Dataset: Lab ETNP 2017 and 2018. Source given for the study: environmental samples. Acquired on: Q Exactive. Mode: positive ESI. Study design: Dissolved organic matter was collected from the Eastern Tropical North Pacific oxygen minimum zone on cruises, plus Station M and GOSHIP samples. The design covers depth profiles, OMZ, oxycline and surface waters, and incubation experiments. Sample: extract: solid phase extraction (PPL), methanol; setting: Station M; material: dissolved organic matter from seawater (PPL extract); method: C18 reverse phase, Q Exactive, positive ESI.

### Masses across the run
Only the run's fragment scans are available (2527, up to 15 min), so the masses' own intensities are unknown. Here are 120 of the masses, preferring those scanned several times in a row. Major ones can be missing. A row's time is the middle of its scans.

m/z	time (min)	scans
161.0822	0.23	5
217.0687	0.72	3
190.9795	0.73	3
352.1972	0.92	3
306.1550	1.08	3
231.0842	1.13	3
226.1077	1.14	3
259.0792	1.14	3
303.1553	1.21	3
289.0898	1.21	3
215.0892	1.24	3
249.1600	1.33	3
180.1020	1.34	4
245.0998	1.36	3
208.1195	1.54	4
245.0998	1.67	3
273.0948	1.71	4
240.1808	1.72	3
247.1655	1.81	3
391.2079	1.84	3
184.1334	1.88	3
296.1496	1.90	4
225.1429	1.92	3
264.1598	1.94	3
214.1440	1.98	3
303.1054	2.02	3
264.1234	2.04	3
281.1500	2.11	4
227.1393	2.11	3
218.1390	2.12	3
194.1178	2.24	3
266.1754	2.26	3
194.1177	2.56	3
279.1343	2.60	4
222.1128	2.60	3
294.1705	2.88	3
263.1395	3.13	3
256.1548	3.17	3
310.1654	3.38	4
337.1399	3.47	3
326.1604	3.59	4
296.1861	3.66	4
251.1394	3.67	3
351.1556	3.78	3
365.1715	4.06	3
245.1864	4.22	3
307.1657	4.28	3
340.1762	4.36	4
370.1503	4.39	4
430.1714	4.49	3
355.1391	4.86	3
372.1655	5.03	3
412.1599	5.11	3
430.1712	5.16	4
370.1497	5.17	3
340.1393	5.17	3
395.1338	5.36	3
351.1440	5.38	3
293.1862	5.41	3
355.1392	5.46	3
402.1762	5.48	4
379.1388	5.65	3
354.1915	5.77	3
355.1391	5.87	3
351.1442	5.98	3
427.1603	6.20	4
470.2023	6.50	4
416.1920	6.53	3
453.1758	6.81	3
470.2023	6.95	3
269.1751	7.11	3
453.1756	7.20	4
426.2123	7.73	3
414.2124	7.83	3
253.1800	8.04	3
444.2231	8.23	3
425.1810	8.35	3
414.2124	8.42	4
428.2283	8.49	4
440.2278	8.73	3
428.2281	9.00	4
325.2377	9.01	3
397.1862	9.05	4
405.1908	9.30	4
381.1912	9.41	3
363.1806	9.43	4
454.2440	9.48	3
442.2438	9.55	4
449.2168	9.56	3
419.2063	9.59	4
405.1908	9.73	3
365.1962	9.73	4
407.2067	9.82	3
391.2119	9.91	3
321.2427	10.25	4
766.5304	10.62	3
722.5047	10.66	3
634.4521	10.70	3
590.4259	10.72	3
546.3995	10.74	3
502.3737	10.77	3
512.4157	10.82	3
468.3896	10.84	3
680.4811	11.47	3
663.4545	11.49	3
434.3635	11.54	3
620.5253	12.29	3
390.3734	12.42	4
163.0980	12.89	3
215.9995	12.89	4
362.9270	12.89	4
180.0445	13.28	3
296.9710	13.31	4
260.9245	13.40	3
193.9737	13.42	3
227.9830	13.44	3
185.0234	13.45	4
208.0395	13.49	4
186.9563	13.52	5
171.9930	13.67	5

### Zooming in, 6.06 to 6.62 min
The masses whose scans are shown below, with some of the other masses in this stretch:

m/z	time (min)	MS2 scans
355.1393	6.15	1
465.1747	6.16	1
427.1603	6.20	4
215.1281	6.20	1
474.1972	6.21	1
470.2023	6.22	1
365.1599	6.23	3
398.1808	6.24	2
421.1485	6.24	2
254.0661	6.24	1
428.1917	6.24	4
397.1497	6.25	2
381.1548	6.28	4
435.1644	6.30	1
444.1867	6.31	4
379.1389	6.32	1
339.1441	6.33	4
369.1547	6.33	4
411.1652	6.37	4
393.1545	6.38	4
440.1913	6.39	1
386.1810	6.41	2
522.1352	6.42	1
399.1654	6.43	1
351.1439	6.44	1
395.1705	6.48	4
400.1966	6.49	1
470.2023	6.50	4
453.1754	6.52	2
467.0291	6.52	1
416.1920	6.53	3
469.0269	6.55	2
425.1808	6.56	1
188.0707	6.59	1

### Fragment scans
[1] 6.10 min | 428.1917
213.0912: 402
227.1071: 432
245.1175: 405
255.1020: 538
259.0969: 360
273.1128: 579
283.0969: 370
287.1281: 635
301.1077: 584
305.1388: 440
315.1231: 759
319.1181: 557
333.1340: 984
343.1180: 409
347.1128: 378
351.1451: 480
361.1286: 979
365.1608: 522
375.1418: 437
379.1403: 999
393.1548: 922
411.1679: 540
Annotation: C20H30NO9+; most likely C20H26O9 as [M+NH4]+. No structure assigned.
Peak formulas, by exact mass: 213.0912 C14H13O2+; 227.1071 C15H15O2+; 245.1175 C15H17O3+ (loss of C5H13NO6); 283.0969 C17H15O4+; 287.1281 C17H19O4+; 301.1077 C17H17O5+; 305.1388 C17H21O5+ (loss of C3H9NO4); 315.1231 C18H19O5+; 319.1181 C17H19O6+; 333.1340 C18H21O6+; 343.1180 C19H19O6+; 347.1128 C18H19O7+; 351.1451 C18H23O7+ (loss of C2H7NO2); 361.1286 C19H21O7+; 365.1608 C19H25O7+ (loss of CH5NO2); 379.1403 C19H23O8+; 393.1548 C20H25O8+ (loss of H2O + NH3)

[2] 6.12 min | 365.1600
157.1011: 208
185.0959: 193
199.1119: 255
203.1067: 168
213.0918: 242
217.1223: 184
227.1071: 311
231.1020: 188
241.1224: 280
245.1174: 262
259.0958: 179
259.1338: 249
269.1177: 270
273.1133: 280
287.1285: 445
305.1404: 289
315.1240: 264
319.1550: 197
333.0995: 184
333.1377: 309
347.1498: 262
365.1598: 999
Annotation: C19H25O7+; most likely C19H24O7 as [M+H]+. No structure assigned.
Peak formulas, by exact mass: 157.1011 C12H13+; 185.0959 C13H13O+ (loss of C6H12O6); 199.1119 C14H15O+ (loss of C5H10O6); 203.1067 C13H15O2+ (loss of C6H10O5); 213.0918 C14H13O2+ (loss of C5H12O5); 217.1223 C14H17O2+ (loss of C5H8O5); 227.1071 C15H15O2+ (loss of C4H10O5); 231.1020 C14H15O3+ (loss of C5H10O4); 241.1224 C16H17O2+ (loss of C3H8O5); 245.1174 C15H17O3+ (loss of C4H8O4); 259.1338 C16H19O3+ (loss of C3H6O4); 269.1177 C17H17O3+; 273.1133 C16H17O4+ (loss of C3H8O3); 287.1285 C17H19O4+ (loss of C2H6O3); 315.1240 C18H19O5+; 319.1550 C18H23O5+ (loss of CH2O2); 347.1498 C19H23O6+ (loss of H2O); 365.1598 C19H25O7+ (precursor)

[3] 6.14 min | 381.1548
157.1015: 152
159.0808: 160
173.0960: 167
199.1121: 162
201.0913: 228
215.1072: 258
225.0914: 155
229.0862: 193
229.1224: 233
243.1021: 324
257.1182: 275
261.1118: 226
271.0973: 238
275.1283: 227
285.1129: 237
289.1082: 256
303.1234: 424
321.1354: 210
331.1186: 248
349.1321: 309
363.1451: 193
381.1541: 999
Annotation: C19H25O8+; most likely C19H24O8 as [M+H]+. No structure assigned.
Peak formulas, by exact mass: 157.1015 C12H13+; 159.0808 C11H11O+; 173.0960 C12H13O+; 199.1121 C14H15O+ (loss of C5H10O7); 201.0913 C13H13O2+ (loss of C6H12O6); 215.1072 C14H15O2+ (loss of C5H10O6); 229.0862 C14H13O3+ (loss of C5H12O5); 229.1224 C15H17O2+ (loss of C4H8O6); 243.1021 C15H15O3+ (loss of C4H10O5); 257.1182 C16H17O3+ (loss of C3H8O5); 261.1118 C15H17O4+ (loss of C4H8O4); 271.0973 C16H15O4+; 275.1283 C16H19O4+ (loss of C3H6O4); 285.1129 C17H17O4+; 289.1082 C16H17O5+ (loss of C3H8O3); 303.1234 C17H19O5+ (loss of C2H6O3); 331.1186 C18H19O6+; 363.1451 C19H23O7+ (loss of H2O); 381.1541 C19H25O8+ (precursor)

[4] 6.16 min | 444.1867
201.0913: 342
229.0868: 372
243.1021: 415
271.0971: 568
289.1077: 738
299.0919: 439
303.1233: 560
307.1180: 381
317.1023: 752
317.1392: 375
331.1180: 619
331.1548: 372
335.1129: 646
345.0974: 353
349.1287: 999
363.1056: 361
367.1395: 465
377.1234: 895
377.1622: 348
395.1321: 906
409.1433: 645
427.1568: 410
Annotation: C20H30NO10+; most likely C20H26O10 as [M+NH4]+. No structure assigned.
Peak formulas, by exact mass: 201.0913 C13H13O2+; 229.0868 C14H13O3+; 243.1021 C15H15O3+; 299.0919 C17H15O5+; 303.1233 C17H19O5+; 307.1180 C16H19O6+ (loss of C4H11NO4); 317.1023 C17H17O6+; 317.1392 C18H21O5+; 331.1180 C18H19O6+; 331.1548 C19H23O5+; 335.1129 C17H19O7+; 345.0974 C18H17O7+; 349.1287 C18H21O7+; 367.1395 C18H23O8+ (loss of C2H7NO2); 377.1234 C19H21O8+

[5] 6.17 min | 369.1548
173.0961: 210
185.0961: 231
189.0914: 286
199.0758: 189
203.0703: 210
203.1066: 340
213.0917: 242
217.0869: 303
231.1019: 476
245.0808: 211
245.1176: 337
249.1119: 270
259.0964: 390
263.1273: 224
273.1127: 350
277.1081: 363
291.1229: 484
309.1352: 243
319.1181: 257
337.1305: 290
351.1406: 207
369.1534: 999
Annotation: C18H25O8+; most likely C18H24O8 as [M+H]+. No structure assigned.
Peak formulas, by exact mass: 173.0961 C12H13O+ (loss of C6H12O7); 185.0961 C13H13O+ (loss of C5H12O7); 189.0914 C12H13O2+ (loss of C6H12O6); 199.0758 C13H11O2+; 203.0703 C12H11O3+ (loss of C6H14O5); 203.1066 C13H15O2+ (loss of C5H10O6); 217.0869 C13H13O3+ (loss of C5H12O5); 231.1019 C14H15O3+ (loss of C4H10O5); 245.1176 C15H17O3+ (loss of C3H8O5); 249.1119 C14H17O4+ (loss of C4H8O4); 259.0964 C15H15O4+; 263.1273 C15H19O4+ (loss of C3H6O4); 273.1127 C16H17O4+; 277.1081 C15H17O5+ (loss of C3H8O3); 291.1229 C16H19O5+ (loss of C2H6O3); 319.1181 C17H19O6+; 369.1534 C18H25O8+ (precursor)

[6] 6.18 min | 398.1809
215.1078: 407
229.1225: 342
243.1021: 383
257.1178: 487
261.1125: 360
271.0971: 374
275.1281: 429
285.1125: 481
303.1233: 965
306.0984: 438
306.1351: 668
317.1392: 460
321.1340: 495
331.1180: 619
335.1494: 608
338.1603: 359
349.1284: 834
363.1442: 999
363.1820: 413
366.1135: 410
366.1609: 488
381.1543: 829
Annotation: Ion formula C19H28NO8+; adduct and structure open.
Peak formulas, by exact mass: 215.1078 C14H15O2+ (loss of C5H13NO6); 229.1225 C15H17O2+ (loss of C4H11NO6); 257.1178 C16H17O3+; 261.1125 C15H17O4+ (loss of C4H11NO4); 271.0971 C16H15O4+; 275.1281 C16H19O4+ (loss of C3H9NO4); 285.1125 C17H17O4+; 303.1233 C17H19O5+; 317.1392 C18H21O5+; 321.1340 C17H21O6+ (loss of C2H7NO2); 331.1180 C18H19O6+; 335.1494 C18H23O6+ (loss of CH5NO2); 338.1603 C17H24NO6+ (loss of C2H4O2); 349.1284 C18H21O7+; 363.1442 C19H23O7+ (loss of H2O + NH3); 381.1543 C19H25O8+ (loss of NH3)

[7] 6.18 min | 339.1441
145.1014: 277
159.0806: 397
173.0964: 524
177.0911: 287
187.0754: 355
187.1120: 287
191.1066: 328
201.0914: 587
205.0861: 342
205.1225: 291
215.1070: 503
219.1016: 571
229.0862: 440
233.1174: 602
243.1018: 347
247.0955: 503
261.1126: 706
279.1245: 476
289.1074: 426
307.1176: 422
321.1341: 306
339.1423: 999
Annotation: C17H23O7+; most likely C17H22O7 as [M+H]+. No structure assigned.
Peak formulas, by exact mass: 145.1014 C11H13+ (loss of C6H10O7); 159.0806 C11H11O+ (loss of C6H12O6); 173.0964 C12H13O+ (loss of C5H10O6); 177.0911 C11H13O2+ (loss of C6H10O5); 187.0754 C12H11O2+ (loss of C5H12O5); 187.1120 C13H15O+ (loss of C4H8O6); 191.1066 C12H15O2+ (loss of C5H8O5); 201.0914 C13H13O2+ (loss of C4H10O5); 205.0861 C12H13O3+ (loss of C5H10O4); 205.1225 C13H17O2+ (loss of C4H6O5); 215.1070 C14H15O2+ (loss of C3H8O5); 219.1016 C13H15O3+ (loss of C4H8O4); 229.0862 C14H13O3+; 233.1174 C14H17O3+ (loss of C3H6O4); 243.1018 C15H15O3+; 261.1126 C15H17O4+ (loss of C2H6O3); 289.1074 C16H17O5+; 307.1176 C16H19O6+ (loss of CH4O); 321.1341 C17H21O6+ (loss of H2O); 339.1423 C17H23O7+ (precursor)

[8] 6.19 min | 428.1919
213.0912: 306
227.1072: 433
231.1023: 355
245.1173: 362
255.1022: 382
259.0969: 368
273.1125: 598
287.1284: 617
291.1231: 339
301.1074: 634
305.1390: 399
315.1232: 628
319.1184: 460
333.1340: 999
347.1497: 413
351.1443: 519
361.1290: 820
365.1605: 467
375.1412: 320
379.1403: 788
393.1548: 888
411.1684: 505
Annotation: C20H30NO9+; most likely C20H26O9 as [M+NH4]+. No structure assigned.
Peak formulas, by exact mass: 213.0912 C14H13O2+; 227.1072 C15H15O2+; 231.1023 C14H15O3+ (loss of C6H15NO6); 245.1173 C15H17O3+ (loss of C5H13NO6); 287.1284 C17H19O4+; 291.1231 C16H19O5+ (loss of C4H11NO4); 301.1074 C17H17O5+; 305.1390 C17H21O5+ (loss of C3H9NO4); 315.1232 C18H19O5+; 319.1184 C17H19O6+; 333.1340 C18H21O6+; 347.1497 C19H23O6+; 351.1443 C18H23O7+ (loss of C2H7NO2); 361.1290 C19H21O7+; 365.1605 C19H25O7+ (loss of CH5NO2); 379.1403 C19H23O8+; 393.1548 C20H25O8+ (loss of H2O + NH3)

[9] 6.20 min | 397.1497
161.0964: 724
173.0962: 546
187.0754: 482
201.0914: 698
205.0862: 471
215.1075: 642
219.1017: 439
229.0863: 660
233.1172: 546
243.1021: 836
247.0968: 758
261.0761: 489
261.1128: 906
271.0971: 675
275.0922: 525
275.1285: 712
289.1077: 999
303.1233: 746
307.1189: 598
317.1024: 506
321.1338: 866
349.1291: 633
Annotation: Ion formula C19H25O9+; adduct and structure open.
Peak formulas, by exact mass: 161.0964 C11H13O+; 173.0962 C12H13O+; 187.0754 C12H11O2+; 201.0914 C13H13O2+ (loss of C6H12O7); 205.0862 C12H13O3+ (loss of C7H12O6); 215.1075 C14H15O2+ (loss of C5H10O7); 219.1017 C13H15O3+ (loss of C6H10O6); 229.0863 C14H13O3+ (loss of C5H12O6); 233.1172 C14H17O3+ (loss of C5H8O6); 243.1021 C15H15O3+ (loss of C4H10O6); 247.0968 C14H15O4+ (loss of C5H10O5); 261.0761 C14H13O5+ (loss of C5H12O4); 261.1128 C15H17O4+ (loss of C4H8O5); 271.0971 C16H15O4+; 275.0922 C15H15O5+ (loss of C4H10O4); 275.1285 C16H19O4+ (loss of C3H6O5); 289.1077 C16H17O5+ (loss of C3H8O4); 303.1233 C17H19O5+ (loss of C2H6O4); 307.1189 C16H19O6+ (loss of C3H6O3); 317.1024 C17H17O6+; 321.1338 C17H21O6+ (loss of C2H4O3); 349.1291 C18H21O7+ (loss of CH4O2)

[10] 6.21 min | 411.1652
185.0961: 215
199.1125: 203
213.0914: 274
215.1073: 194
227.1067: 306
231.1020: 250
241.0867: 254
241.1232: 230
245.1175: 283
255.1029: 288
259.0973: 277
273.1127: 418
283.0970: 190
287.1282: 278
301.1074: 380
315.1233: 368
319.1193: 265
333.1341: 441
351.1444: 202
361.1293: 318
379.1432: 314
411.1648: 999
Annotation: C20H27O9+; most likely C20H26O9 as [M+H]+. No structure assigned.
Peak formulas, by exact mass: 185.0961 C13H13O+; 199.1125 C14H15O+; 213.0914 C14H13O2+ (loss of C6H14O7); 215.1073 C14H15O2+ (loss of C6H12O7); 227.1067 C15H15O2+ (loss of C5H12O7); 231.1020 C14H15O3+ (loss of C6H12O6); 241.1232 C16H17O2+ (loss of C4H10O7); 245.1175 C15H17O3+ (loss of C5H10O6); 259.0973 C15H15O4+ (loss of C5H12O5); 273.1127 C16H17O4+ (loss of C4H10O5); 283.0970 C17H15O4+; 287.1282 C17H19O4+ (loss of C3H8O5); 301.1074 C17H17O5+; 315.1233 C18H19O5+; 333.1341 C18H21O6+ (loss of C2H6O3); 351.1444 C18H23O7+ (loss of C2H4O2); 361.1293 C19H21O7+; 411.1648 C20H27O9+ (precursor)

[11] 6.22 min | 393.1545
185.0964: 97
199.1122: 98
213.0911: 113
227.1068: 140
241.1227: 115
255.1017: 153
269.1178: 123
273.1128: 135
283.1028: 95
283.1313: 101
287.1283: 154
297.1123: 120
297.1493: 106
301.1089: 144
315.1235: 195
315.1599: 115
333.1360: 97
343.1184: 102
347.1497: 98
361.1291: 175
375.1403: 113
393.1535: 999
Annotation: Ion formula C20H25O8+; adduct and structure open.
Peak formulas, by exact mass: 185.0964 C13H13O+; 199.1122 C14H15O+ (loss of C6H10O7); 213.0911 C14H13O2+ (loss of C6H12O6); 227.1068 C15H15O2+ (loss of C5H10O6); 241.1227 C16H17O2+ (loss of C4H8O6); 255.1017 C16H15O3+ (loss of C4H10O5); 269.1178 C17H17O3+ (loss of C3H8O5); 273.1128 C16H17O4+ (loss of C4H8O4); 287.1283 C17H19O4+ (loss of C3H6O4); 297.1123 C18H17O4+; 297.1493 C19H21O3+ (loss of CH4O5); 315.1235 C18H19O5+ (loss of C2H6O3); 315.1599 C19H23O4+ (loss of CH2O4); 343.1184 C19H19O6+; 347.1497 C19H23O6+ (loss of CH2O2); 361.1291 C19H21O7+ (loss of CH4O); 393.1535 C20H25O8+ (precursor)

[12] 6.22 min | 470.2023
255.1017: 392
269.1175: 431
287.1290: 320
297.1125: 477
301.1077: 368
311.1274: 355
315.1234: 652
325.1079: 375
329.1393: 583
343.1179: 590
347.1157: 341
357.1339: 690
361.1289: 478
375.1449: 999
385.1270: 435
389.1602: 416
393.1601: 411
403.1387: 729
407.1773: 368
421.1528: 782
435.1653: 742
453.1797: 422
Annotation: C22H32NO10+; most likely C22H28O10 as [M+NH4]+. No structure assigned.
Peak formulas, by exact mass: 255.1017 C16H15O3+; 287.1290 C17H19O4+ (loss of C5H13NO6); 311.1274 C19H19O4+; 325.1079 C19H17O5+; 329.1393 C19H21O5+; 343.1179 C19H19O6+; 357.1339 C20H21O6+; 361.1289 C19H21O7+; 375.1449 C20H23O7+; 389.1602 C21H25O7+; 403.1387 C21H23O8+; 435.1653 C22H27O9+ (loss of H2O + NH3)

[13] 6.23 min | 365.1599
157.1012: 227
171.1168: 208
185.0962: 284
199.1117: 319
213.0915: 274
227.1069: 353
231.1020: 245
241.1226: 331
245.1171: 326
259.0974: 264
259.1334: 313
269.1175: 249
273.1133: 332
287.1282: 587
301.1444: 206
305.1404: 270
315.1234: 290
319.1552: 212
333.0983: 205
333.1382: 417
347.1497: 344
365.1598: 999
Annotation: C19H25O7+; most likely C19H24O7 as [M+H]+. No structure assigned.
Peak formulas, by exact mass: 157.1012 C12H13+; 171.1168 C13H15+ (loss of C6H10O7); 185.0962 C13H13O+ (loss of C6H12O6); 199.1117 C14H15O+ (loss of C5H10O6); 213.0915 C14H13O2+ (loss of C5H12O5); 227.1069 C15H15O2+ (loss of C4H10O5); 231.1020 C14H15O3+ (loss of C5H10O4); 241.1226 C16H17O2+ (loss of C3H8O5); 245.1171 C15H17O3+ (loss of C4H8O4); 259.0974 C15H15O4+ (loss of C4H10O3); 259.1334 C16H19O3+ (loss of C3H6O4); 269.1175 C17H17O3+; 273.1133 C16H17O4+ (loss of C3H8O3); 287.1282 C17H19O4+ (loss of C2H6O3); 301.1444 C18H21O4+ (loss of CH2O2 + H2O); 315.1234 C18H19O5+; 319.1552 C18H23O5+ (loss of CH2O2); 347.1497 C19H23O6+ (loss of H2O); 365.1598 C19H25O7+ (precursor)

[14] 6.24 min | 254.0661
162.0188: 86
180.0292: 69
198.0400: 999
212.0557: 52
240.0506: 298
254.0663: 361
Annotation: C11H12NO6+; most likely C11H11NO6 as [M+H]+. No structure assigned. Class: Pyridines and derivatives.
Peak formulas, by exact mass: 180.0292 C8H6NO4+ (loss of C3H6O2); 198.0400 C8H8NO5+ (loss of C3H4O); 212.0557 C9H10NO5+ (loss of C2H2O); 240.0506 C10H10NO6+ (loss of CH2); 254.0663 C11H12NO6+ (precursor)
Structure candidates for C11H11NO6 [M+H]+, most likely first: trimethyl pyridine-2,4,6-tricarboxylate, COC(=O)c1cc(C(=O)OC)nc(C(=O)OC)c1: 0.42; 2-[2,6-bis(methoxycarbonyl)-4-pyridinyl]acetic acid, COC(=O)c1cc(CC(=O)O)cc(C(=O)OC)n1: 0.04; dimethyl 4-acetyloxypyridine-2,6-dicarboxylate, COC(=O)c1cc(OC(C)=O)cc(C(=O)OC)n1: 0.04; none of these: 0.50

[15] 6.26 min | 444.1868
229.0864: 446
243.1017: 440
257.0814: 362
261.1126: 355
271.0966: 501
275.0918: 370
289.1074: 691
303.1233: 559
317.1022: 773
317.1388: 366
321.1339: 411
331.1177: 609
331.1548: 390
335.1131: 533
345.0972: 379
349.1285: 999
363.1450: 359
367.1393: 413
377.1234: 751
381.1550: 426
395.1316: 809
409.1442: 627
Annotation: C20H30NO10+; most likely C20H26O10 as [M+NH4]+. No structure assigned.
Peak formulas, by exact mass: 229.0864 C14H13O3+; 243.1017 C15H15O3+; 261.1126 C15H17O4+ (loss of C5H13NO6); 303.1233 C17H19O5+; 317.1022 C17H17O6+; 317.1388 C18H21O5+; 321.1339 C17H21O6+ (loss of C3H9NO4); 331.1177 C18H19O6+; 331.1548 C19H23O5+; 335.1131 C17H19O7+; 345.0972 C18H17O7+; 349.1285 C18H21O7+; 363.1450 C19H23O7+; 367.1393 C18H23O8+ (loss of C2H7NO2); 377.1234 C19H21O8+; 381.1550 C19H25O8+ (loss of CH5NO2)

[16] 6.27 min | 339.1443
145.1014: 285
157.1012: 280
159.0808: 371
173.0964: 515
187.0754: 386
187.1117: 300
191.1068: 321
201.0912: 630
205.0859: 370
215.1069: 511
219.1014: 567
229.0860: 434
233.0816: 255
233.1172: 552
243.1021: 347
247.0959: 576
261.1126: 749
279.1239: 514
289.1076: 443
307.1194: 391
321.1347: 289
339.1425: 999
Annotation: C17H23O7+; most likely C17H22O7 as [M+H]+. No structure assigned.
Peak formulas, by exact mass: 145.1014 C11H13+ (loss of C6H10O7); 157.1012 C12H13+ (loss of C5H10O7); 159.0808 C11H11O+ (loss of C6H12O6); 173.0964 C12H13O+ (loss of C5H10O6); 187.0754 C12H11O2+ (loss of C5H12O5); 187.1117 C13H15O+ (loss of C4H8O6); 191.1068 C12H15O2+ (loss of C5H8O5); 201.0912 C13H13O2+ (loss of C4H10O5); 205.0859 C12H13O3+ (loss of C5H10O4); 215.1069 C14H15O2+ (loss of C3H8O5); 219.1014 C13H15O3+ (loss of C4H8O4); 229.0860 C14H13O3+; 233.0816 C13H13O4+ (loss of C4H10O3); 233.1172 C14H17O3+ (loss of C3H6O4); 243.1021 C15H15O3+; 247.0959 C14H15O4+ (loss of C3H8O3); 261.1126 C15H17O4+ (loss of C2H6O3); 279.1239 C15H19O5+ (loss of C2H4O2); 289.1076 C16H17O5+; 339.1425 C17H23O7+ (precursor)

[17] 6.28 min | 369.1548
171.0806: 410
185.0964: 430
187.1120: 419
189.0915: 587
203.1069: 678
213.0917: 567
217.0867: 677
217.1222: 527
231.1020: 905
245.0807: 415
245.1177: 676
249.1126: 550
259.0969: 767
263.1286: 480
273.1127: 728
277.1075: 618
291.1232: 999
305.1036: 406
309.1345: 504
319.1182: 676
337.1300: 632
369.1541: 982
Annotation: C18H25O8+; most likely C18H24O8 as [M+H]+. No structure assigned.
Peak formulas, by exact mass: 171.0806 C12H11O+ (loss of C6H14O7); 185.0964 C13H13O+ (loss of C5H12O7); 187.1120 C13H15O+ (loss of C5H10O7); 189.0915 C12H13O2+ (loss of C6H12O6); 203.1069 C13H15O2+ (loss of C5H10O6); 217.0867 C13H13O3+ (loss of C5H12O5); 217.1222 C14H17O2+ (loss of C4H8O6); 231.1020 C14H15O3+ (loss of C4H10O5); 245.1177 C15H17O3+ (loss of C3H8O5); 249.1126 C14H17O4+ (loss of C4H8O4); 259.0969 C15H15O4+; 263.1286 C15H19O4+ (loss of C3H6O4); 273.1127 C16H17O4+; 277.1075 C15H17O5+ (loss of C3H8O3); 291.1232 C16H19O5+ (loss of C2H6O3); 309.1345 C16H21O6+ (loss of C2H4O2); 319.1182 C17H19O6+; 369.1541 C18H25O8+ (precursor)

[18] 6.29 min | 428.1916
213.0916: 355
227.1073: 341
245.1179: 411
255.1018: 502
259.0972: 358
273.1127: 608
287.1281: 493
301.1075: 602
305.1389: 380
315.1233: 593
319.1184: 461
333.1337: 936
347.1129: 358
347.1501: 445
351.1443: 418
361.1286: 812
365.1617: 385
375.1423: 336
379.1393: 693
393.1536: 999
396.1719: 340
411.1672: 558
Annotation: C20H30NO9+; most likely C20H26O9 as [M+NH4]+. No structure assigned.
Peak formulas, by exact mass: 213.0916 C14H13O2+; 227.1073 C15H15O2+; 245.1179 C15H17O3+ (loss of C5H13NO6); 287.1281 C17H19O4+; 301.1075 C17H17O5+; 305.1389 C17H21O5+ (loss of C3H9NO4); 315.1233 C18H19O5+; 319.1184 C17H19O6+; 333.1337 C18H21O6+; 347.1129 C18H19O7+; 347.1501 C19H23O6+; 351.1443 C18H23O7+ (loss of C2H7NO2); 361.1286 C19H21O7+; 379.1393 C19H23O8+; 393.1536 C20H25O8+ (loss of H2O + NH3)

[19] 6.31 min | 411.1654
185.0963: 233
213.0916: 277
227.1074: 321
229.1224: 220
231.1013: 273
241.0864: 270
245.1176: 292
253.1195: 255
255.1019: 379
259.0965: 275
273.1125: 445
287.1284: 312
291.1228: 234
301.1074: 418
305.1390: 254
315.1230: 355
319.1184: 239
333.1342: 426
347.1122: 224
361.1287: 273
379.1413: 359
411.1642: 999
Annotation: Ion formula C20H27O9+; adduct and structure open.
Peak formulas, by exact mass: 185.0963 C13H13O+; 213.0916 C14H13O2+ (loss of C6H14O7); 227.1074 C15H15O2+ (loss of C5H12O7); 229.1224 C15H17O2+ (loss of C5H10O7); 231.1013 C14H15O3+ (loss of C6H12O6); 245.1176 C15H17O3+ (loss of C5H10O6); 259.0965 C15H15O4+ (loss of C5H12O5); 273.1125 C16H17O4+ (loss of C4H10O5); 287.1284 C17H19O4+ (loss of C3H8O5); 291.1228 C16H19O5+ (loss of C4H8O4); 301.1074 C17H17O5+; 305.1390 C17H21O5+ (loss of C3H6O4); 315.1230 C18H19O5+; 319.1184 C17H19O6+ (loss of C3H8O3); 333.1342 C18H21O6+ (loss of C2H6O3); 347.1122 C18H19O7+; 361.1287 C19H21O7+; 411.1642 C20H27O9+ (precursor)

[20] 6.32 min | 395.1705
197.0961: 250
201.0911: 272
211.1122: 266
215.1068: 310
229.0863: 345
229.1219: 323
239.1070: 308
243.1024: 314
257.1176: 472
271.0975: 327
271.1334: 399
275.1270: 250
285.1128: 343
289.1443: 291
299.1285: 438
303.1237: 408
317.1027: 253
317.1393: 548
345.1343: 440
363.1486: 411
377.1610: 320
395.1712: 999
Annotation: C20H27O8+; most likely C20H26O8 as [M+H]+. No structure assigned.
Peak formulas, by exact mass: 197.0961 C14H13O+ (loss of C6H14O7); 201.0911 C13H13O2+ (loss of C7H14O6); 211.1122 C15H15O+ (loss of C5H12O7); 215.1068 C14H15O2+ (loss of C6H12O6); 229.0863 C14H13O3+ (loss of C6H14O5); 229.1219 C15H17O2+ (loss of C5H10O6); 243.1024 C15H15O3+ (loss of C5H12O5); 257.1176 C16H17O3+ (loss of C4H10O5); 271.1334 C17H19O3+ (loss of C3H8O5); 285.1128 C17H17O4+; 289.1443 C17H21O4+ (loss of C3H6O4); 299.1285 C18H19O4+; 303.1237 C17H19O5+ (loss of C3H8O3); 317.1027 C17H17O6+; 317.1393 C18H21O5+ (loss of C2H6O3); 345.1343 C19H21O6+; 377.1610 C20H25O7+ (loss of H2O); 395.1712 C20H27O8+ (precursor)

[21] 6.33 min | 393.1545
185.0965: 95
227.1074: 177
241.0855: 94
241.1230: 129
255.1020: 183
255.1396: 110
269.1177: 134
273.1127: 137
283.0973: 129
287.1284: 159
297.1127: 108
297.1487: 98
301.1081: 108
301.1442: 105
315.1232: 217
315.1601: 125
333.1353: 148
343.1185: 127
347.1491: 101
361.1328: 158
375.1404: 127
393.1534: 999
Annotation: Ion formula C20H25O8+; adduct and structure open.
Peak formulas, by exact mass: 185.0965 C13H13O+; 227.1074 C15H15O2+ (loss of C5H10O6); 241.0855 C15H13O3+ (loss of C5H12O5); 241.1230 C16H17O2+ (loss of C4H8O6); 255.1020 C16H15O3+ (loss of C4H10O5); 269.1177 C17H17O3+ (loss of C3H8O5); 273.1127 C16H17O4+ (loss of C4H8O4); 283.0973 C17H15O4+; 287.1284 C17H19O4+ (loss of C3H6O4); 297.1127 C18H17O4+; 297.1487 C19H21O3+ (loss of CH4O5); 301.1081 C17H17O5+ (loss of C3H8O3); 301.1442 C18H21O4+ (loss of C2H4O4); 315.1232 C18H19O5+ (loss of C2H6O3); 315.1601 C19H23O4+ (loss of CH2O4); 343.1185 C19H19O6+; 347.1491 C19H23O6+ (loss of CH2O2); 393.1534 C20H25O8+ (precursor)

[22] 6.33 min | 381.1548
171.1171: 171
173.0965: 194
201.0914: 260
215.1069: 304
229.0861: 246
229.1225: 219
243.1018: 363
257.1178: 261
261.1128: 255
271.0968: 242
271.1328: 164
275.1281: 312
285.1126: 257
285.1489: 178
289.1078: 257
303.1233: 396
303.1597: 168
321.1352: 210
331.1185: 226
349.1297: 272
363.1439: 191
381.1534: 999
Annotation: Ion formula C19H25O8+; adduct and structure open.
Peak formulas, by exact mass: 171.1171 C13H15+; 173.0965 C12H13O+; 201.0914 C13H13O2+ (loss of C6H12O6); 215.1069 C14H15O2+ (loss of C5H10O6); 229.0861 C14H13O3+ (loss of C5H12O5); 229.1225 C15H17O2+ (loss of C4H8O6); 243.1018 C15H15O3+ (loss of C4H10O5); 257.1178 C16H17O3+ (loss of C3H8O5); 261.1128 C15H17O4+ (loss of C4H8O4); 271.0968 C16H15O4+; 271.1328 C17H19O3+ (loss of C2H6O5); 275.1281 C16H19O4+ (loss of C3H6O4); 285.1126 C17H17O4+; 285.1489 C18H21O3+ (loss of CH4O5); 289.1078 C16H17O5+ (loss of C3H8O3); 303.1233 C17H19O5+ (loss of C2H6O3); 303.1597 C18H23O4+ (loss of CH2O4); 331.1185 C18H19O6+; 349.1297 C18H21O7+ (loss of CH4O); 363.1439 C19H23O7+ (loss of H2O); 381.1534 C19H25O8+ (precursor)

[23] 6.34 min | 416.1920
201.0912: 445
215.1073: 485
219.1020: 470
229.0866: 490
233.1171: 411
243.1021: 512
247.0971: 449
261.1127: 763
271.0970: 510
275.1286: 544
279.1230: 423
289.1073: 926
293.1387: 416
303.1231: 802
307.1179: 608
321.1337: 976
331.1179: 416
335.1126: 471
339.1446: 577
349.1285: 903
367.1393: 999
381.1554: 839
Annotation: C19H30NO9+; most likely C19H26O9 as [M+NH4]+. No structure assigned.
Peak formulas, by exact mass: 201.0912 C13H13O2+; 215.1073 C14H15O2+; 219.1020 C13H15O3+ (loss of C6H15NO6); 233.1171 C14H17O3+ (loss of C5H13NO6); 271.0970 C16H15O4+; 275.1286 C16H19O4+; 279.1230 C15H19O5+ (loss of C4H11NO4); 289.1073 C16H17O5+; 293.1387 C16H21O5+ (loss of C3H9NO4); 303.1231 C17H19O5+; 307.1179 C16H19O6+; 321.1337 C17H21O6+; 331.1179 C18H19O6+; 335.1126 C17H19O7+; 339.1446 C17H23O7+ (loss of C2H7NO2); 349.1285 C18H21O7+; 367.1393 C18H23O8+; 381.1554 C19H25O8+ (loss of H2O + NH3)

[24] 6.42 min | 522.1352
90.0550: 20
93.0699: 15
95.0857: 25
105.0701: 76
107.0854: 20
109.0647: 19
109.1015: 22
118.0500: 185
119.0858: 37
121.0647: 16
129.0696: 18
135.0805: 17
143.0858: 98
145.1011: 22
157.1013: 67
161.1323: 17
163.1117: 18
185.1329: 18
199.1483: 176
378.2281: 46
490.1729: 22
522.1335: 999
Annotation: Low-mass fragments fit 163.1117 C11H15O+, 161.1323 C12H17+, 157.1013 C12H13+, 145.1011 C11H13+, 143.0858 C11H11+, 135.0805 C9H11O+, 129.0696 C10H9+, 121.0647 C8H9O+, 119.0858 C9H11+, 118.0500 C4H8NO3+, 109.1015 C8H13+, 109.0647 C7H9O+, 107.0854 C8H11+, 105.0701 C8H9+, 95.0857 C7H11+, 93.0699 C7H9+, 90.0550 C3H8NO2+.

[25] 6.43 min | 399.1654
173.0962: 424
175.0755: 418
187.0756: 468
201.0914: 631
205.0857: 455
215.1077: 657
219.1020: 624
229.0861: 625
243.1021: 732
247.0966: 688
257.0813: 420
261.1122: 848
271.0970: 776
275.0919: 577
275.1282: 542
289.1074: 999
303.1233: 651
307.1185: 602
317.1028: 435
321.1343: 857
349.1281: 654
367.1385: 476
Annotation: C19H27O9+; most likely C19H26O9 as [M+H]+. No structure assigned.
Peak formulas, by exact mass: 173.0962 C12H13O+; 175.0755 C11H11O2+; 187.0756 C12H11O2+; 201.0914 C13H13O2+ (loss of C6H14O7); 205.0857 C12H13O3+ (loss of C7H14O6); 215.1077 C14H15O2+ (loss of C5H12O7); 219.1020 C13H15O3+ (loss of C6H12O6); 247.0966 C14H15O4+ (loss of C5H12O5); 261.1122 C15H17O4+ (loss of C4H10O5); 271.0970 C16H15O4+; 275.1282 C16H19O4+ (loss of C3H8O5); 289.1074 C16H17O5+; 303.1233 C17H19O5+; 307.1185 C16H19O6+ (loss of C3H8O3); 317.1028 C17H17O6+; 321.1343 C17H21O6+ (loss of C2H6O3); 349.1281 C18H21O7+; 367.1385 C18H23O8+ (loss of CH4O)

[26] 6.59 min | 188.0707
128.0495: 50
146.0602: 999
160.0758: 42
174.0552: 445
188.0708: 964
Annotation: Ion formula C11H10NO2+; adduct and structure open.
Peak formulas, by exact mass: 128.0495 C9H6N+ (loss of C2H4O2); 146.0602 C9H8NO+ (loss of C2H2O); 160.0758 C10H10NO+ (loss of CO); 174.0552 C10H8NO2+ (loss of CH2); 188.0708 C11H10NO2+ (precursor)

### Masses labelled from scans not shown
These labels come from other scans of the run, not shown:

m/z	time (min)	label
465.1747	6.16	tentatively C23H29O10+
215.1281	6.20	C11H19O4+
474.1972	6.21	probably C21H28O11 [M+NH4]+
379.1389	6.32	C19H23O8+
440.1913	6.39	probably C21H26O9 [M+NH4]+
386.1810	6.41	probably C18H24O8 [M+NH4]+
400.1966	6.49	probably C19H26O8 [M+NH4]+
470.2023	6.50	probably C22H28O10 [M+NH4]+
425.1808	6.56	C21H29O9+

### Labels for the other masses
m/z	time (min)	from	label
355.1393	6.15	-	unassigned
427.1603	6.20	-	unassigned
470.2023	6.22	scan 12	probably C22H28O10 [M+NH4]+
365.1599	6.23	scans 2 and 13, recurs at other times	probably C19H24O7 [M+H]+ (perhaps background, or a peak's tail)
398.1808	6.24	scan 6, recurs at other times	C19H28NO8+ (perhaps background, or a peak's tail)
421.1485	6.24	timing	probably [M+H-2H2O]+ of the molecule that gives 474.1972 (C21H28O11)
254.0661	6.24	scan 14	probably C11H11NO6 [M+H]+
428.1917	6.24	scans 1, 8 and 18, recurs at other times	probably C20H26O9 [M+NH4]+ (perhaps background, or a peak's tail)
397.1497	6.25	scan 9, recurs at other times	C19H25O9+ (perhaps background, or a peak's tail)
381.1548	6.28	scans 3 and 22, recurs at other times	probably C19H24O8 [M+H]+ (perhaps background, or a peak's tail)
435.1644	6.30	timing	probably [M+H-H2O]+ of the molecule that gives 470.2023 (C22H28O10)
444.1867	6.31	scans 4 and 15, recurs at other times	probably C20H26O10 [M+NH4]+ (perhaps background, or a peak's tail)
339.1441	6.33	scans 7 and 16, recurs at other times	probably C17H22O7 [M+H]+ (perhaps background, or a peak's tail)
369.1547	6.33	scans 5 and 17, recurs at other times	probably C18H24O8 [M+H]+ (perhaps background, or a peak's tail)
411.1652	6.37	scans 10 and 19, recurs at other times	probably C20H26O9 [M+H]+ (perhaps background, or a peak's tail)
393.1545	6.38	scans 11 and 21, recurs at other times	C20H25O8+ (perhaps background, or a peak's tail)
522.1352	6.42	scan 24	unassigned
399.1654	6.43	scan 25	probably C19H26O9 [M+H]+
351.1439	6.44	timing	probably [M+H-H2O]+ of the molecule that gives 386.1810 (C18H24O8)
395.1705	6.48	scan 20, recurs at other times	probably C20H26O8 [M+H]+ (perhaps background, or a peak's tail)
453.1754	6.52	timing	probably [M+H]+ of the molecule that gives 470.2023 (C22H28O10)
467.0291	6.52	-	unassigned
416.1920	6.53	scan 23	probably C19H26O9 [M+NH4]+
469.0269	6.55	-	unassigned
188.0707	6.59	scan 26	C11H10NO2+

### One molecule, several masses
- At 6.21 min, 2 masses probably come from one molecule, C21H28O11: 474.1972 [M+NH4]+ and 421.1485 [M+H-2H2O]+.
- At 6.22 min, 2 masses probably come from one molecule, C22H28O10: 470.2023 [M+NH4]+ and 435.1644 [M+H-H2O]+.
- At 6.41 min, 2 masses probably come from one molecule, C18H24O8: 386.1810 [M+NH4]+ and 351.1439 [M+H-H2O]+.
- At 6.50 min, 2 masses probably come from one molecule, C22H28O10: 470.2023 [M+NH4]+ and 453.1754 [M+H]+.